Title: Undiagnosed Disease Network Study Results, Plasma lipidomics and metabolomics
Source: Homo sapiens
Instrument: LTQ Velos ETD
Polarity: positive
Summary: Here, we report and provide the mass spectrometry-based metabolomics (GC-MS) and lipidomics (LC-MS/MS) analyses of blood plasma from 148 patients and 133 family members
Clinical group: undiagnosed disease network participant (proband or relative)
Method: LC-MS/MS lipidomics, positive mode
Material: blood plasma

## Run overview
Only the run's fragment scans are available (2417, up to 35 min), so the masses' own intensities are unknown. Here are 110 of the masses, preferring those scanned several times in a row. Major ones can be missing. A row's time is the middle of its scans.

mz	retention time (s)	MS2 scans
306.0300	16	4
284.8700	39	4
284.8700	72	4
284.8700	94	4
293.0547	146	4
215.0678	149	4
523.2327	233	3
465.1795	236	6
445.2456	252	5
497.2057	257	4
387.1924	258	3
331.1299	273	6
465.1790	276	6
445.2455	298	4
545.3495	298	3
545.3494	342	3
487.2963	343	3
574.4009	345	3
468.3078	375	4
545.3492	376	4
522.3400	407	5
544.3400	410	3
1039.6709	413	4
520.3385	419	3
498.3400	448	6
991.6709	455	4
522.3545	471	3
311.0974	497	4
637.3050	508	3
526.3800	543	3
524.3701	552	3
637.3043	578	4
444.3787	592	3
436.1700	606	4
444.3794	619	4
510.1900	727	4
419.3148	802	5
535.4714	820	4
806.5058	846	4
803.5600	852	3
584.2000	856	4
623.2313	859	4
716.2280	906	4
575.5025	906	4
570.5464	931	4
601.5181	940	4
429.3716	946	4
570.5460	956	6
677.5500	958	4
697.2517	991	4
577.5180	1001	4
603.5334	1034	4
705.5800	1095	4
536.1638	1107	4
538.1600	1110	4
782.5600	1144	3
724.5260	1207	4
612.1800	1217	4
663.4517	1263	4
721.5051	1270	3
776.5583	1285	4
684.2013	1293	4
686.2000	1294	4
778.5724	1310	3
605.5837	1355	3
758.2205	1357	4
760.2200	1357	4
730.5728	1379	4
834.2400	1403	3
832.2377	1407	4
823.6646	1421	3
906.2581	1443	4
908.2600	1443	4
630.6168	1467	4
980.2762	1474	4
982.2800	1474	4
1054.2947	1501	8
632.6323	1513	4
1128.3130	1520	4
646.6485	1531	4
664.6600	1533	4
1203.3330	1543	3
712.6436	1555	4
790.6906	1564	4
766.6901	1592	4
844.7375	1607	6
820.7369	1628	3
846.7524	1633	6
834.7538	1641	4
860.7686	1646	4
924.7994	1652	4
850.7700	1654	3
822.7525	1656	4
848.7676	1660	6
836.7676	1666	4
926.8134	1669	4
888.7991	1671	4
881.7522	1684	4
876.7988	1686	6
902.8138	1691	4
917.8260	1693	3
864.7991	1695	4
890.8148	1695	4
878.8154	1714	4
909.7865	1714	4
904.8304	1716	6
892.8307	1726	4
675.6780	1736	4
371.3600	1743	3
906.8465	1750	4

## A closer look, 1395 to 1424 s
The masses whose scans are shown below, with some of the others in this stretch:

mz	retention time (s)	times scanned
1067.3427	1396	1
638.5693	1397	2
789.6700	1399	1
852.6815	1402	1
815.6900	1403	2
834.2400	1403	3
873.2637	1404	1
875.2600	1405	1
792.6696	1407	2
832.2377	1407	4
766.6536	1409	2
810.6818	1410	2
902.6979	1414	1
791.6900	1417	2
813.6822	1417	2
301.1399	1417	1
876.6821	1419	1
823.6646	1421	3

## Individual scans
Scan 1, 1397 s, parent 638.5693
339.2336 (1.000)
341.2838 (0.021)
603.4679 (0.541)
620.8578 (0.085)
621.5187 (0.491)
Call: Tentative composition C39H76NO5+. This scan alone may not settle the call. Some main peaks are unassigned, so the spectrum may be mixed.

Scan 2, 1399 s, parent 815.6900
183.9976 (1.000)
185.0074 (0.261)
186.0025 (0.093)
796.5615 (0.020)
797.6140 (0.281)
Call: Tentative composition C47H94N2O6P+. What was isolated is the M+2 isotope of that ion.

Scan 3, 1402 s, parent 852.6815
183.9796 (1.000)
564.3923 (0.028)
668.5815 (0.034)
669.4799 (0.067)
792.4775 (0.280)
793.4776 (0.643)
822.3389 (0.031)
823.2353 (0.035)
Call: A weak lead: PC O-42:4, C50H94NO7P, [M+H]+. This scan alone may not settle the call.

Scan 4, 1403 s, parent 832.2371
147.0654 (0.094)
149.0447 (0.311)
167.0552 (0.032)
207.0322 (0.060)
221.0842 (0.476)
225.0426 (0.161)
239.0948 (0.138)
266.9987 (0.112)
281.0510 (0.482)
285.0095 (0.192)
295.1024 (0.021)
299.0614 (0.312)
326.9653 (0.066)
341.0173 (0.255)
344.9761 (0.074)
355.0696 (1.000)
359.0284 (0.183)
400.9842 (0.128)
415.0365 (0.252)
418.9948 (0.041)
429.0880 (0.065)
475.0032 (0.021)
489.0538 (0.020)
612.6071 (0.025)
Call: By mass alone: 149.0447 C5H9O5+, 147.0654 C6H11O4+.

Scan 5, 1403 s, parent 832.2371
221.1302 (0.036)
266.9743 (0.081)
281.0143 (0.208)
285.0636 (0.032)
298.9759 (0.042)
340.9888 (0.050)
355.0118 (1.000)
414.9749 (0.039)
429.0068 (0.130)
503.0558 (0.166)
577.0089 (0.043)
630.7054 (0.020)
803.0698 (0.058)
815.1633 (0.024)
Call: Likely siloxane background ion. This scan alone may not settle the call.

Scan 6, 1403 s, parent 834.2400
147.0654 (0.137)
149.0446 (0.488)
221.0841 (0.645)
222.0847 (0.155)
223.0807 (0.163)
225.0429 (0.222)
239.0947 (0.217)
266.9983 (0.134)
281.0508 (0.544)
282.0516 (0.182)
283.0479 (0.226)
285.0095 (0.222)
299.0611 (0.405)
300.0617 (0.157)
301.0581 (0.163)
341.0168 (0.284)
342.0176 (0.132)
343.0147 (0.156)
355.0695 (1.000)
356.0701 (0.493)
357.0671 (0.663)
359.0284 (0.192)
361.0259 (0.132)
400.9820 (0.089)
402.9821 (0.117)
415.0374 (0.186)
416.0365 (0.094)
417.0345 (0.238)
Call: By mass alone: 149.0446 C5H9O5+, 147.0654 C6H11O4+.

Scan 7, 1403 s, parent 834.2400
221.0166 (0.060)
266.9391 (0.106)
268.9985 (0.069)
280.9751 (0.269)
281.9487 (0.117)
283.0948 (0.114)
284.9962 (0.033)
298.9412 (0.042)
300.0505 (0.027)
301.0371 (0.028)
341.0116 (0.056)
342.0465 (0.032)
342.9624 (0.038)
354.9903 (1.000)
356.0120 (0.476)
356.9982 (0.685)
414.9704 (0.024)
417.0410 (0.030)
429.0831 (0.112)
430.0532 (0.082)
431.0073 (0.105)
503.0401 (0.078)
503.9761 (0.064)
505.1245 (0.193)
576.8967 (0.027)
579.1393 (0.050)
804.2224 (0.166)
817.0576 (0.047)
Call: Likely siloxane background ion. This scan alone may not settle the call.

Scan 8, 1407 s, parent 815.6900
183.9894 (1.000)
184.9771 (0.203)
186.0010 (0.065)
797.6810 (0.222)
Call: Neutral losses: H2O to 797.6810. Tentative composition C47H94N2O6P+. What was isolated is the M+2 isotope of that ion.

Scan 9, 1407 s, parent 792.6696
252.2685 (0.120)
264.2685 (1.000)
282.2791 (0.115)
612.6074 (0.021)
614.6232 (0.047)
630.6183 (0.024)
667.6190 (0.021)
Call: Assigned product ions: 614.6232 C42H80NO+, 282.2791 C18H36NO+, 264.2685 C18H34N+, 252.2685 C17H34N+. Likely the lipid HexCer 42:2;O2 (C48H91NO8, [M+H-H2O]+).

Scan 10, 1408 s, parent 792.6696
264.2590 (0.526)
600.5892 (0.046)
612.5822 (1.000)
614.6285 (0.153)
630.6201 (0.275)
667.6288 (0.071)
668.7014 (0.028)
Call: Neutral losses: C6H10O5 to 630.6201. Likely the lipid HexCer 42:2;O2 (C48H91NO8, [M+H-H2O]+). This scan alone may not settle the call.

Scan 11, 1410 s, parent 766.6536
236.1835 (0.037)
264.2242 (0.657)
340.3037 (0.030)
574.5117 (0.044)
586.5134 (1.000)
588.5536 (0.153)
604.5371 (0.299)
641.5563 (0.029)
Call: Tentative composition C46H88NO7+. This scan alone may not settle the call.

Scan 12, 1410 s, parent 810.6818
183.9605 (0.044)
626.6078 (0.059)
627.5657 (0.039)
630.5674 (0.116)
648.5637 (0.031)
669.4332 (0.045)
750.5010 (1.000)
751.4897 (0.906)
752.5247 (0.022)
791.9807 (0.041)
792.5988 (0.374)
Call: Tentative composition C48H92NO8+. This scan alone may not settle the call. Some main peaks are unassigned, so the spectrum may be mixed.

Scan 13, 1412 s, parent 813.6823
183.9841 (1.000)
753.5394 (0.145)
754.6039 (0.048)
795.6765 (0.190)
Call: Tentative composition C47H94N2O6P+. This scan alone may not settle the call. Some main peaks are unassigned, so the spectrum may be mixed.

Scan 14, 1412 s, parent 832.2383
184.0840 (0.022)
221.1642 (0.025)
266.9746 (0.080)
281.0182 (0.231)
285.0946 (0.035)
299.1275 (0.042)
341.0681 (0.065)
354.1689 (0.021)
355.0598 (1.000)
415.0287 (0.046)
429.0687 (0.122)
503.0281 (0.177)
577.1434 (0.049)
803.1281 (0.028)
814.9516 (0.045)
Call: Likely siloxane background ion. This scan alone may not settle the call.

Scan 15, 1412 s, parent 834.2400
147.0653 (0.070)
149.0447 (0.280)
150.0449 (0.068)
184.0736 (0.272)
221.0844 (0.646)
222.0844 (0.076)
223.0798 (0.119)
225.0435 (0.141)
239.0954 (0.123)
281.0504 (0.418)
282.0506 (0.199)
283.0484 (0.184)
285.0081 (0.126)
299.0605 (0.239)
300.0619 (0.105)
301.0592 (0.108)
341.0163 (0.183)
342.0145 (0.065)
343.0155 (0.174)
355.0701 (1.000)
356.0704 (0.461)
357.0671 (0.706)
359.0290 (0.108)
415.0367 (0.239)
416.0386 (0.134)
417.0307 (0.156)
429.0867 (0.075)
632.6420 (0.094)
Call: By mass alone: 149.0447 C5H9O5+, 147.0653 C6H11O4+.

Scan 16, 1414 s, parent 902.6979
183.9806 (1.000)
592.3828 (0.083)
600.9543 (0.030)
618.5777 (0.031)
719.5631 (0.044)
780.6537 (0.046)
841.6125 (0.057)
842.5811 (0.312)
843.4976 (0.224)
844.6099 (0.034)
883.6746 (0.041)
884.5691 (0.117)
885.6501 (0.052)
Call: Tentative composition C54H97NO7P+. This scan alone may not settle the call.

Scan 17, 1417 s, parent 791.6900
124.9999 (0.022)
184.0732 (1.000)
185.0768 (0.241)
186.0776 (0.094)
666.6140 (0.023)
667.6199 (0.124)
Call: Tentative composition C45H94N2O6P+. What was isolated is the M+2 isotope of that ion.

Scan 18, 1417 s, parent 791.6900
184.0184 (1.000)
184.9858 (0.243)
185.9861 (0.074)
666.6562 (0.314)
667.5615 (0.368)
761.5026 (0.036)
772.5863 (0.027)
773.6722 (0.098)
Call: Tentative composition C45H94N2O6P+. What was isolated is the M+2 isotope of that ion.

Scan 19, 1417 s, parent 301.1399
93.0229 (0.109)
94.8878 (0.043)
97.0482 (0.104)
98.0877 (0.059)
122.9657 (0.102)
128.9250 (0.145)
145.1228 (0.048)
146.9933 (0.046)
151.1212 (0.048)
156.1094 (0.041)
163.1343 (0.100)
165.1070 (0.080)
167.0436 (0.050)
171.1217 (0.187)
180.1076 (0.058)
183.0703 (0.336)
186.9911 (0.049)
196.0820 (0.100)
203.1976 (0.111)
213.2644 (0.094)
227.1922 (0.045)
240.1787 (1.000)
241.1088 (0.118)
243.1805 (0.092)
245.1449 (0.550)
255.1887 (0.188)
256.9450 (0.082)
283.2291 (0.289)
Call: Ion formula C16H22NaO4+; adduct and structure open. Another ion of the same compound would help confirm this.

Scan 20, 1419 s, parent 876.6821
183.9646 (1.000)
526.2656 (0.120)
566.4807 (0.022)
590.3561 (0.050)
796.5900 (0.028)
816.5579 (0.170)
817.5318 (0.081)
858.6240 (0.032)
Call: Likely the lipid PC O-44:6 (C52H94NO7P, [M+H]+). This scan alone may not settle the call.

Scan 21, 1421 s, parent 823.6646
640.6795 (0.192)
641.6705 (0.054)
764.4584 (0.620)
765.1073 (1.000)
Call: Ion formula C46H93N2NaO6P+; adduct and structure open. This scan alone may not settle the call. Some main peaks are unassigned, so the spectrum may be mixed.

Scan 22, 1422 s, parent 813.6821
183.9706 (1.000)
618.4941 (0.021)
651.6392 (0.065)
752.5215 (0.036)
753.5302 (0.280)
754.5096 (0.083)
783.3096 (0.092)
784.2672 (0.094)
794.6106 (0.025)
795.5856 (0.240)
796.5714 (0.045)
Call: Tentative composition C47H94N2O6P+. This scan alone may not settle the call. Some main peaks are unassigned, so the spectrum may be mixed.

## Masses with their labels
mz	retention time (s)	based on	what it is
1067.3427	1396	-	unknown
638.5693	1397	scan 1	tentatively C39H76NO5+ (the spectrum may be mixed)
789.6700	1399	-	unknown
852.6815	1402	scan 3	tentatively PC O-42:4, C50H94NO7P [M+H]+
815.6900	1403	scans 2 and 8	perhaps an isotope peak of C47H94N2O6P+
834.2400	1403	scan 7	probably a siloxane background ion
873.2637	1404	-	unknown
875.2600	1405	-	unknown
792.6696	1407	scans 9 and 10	likely HexCer 42:2;O2, C48H91NO8 [M+H-H2O]+
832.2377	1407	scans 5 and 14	probably a siloxane background ion
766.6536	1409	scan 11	tentatively C46H88NO7+
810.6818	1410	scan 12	tentatively C48H92NO8+ (the spectrum may be mixed)
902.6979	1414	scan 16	tentatively C54H97NO7P+
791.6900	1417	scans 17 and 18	perhaps an isotope peak of C45H94N2O6P+
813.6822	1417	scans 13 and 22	tentatively C47H94N2O6P+ (the spectrum may be mixed)
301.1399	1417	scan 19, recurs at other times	probably C16H22NaO4+ (perhaps background, or a peak's tail)
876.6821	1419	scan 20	likely PC O-44:6, C52H94NO7P [M+H]+
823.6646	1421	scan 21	probably C46H93N2NaO6P+ (the spectrum may be mixed)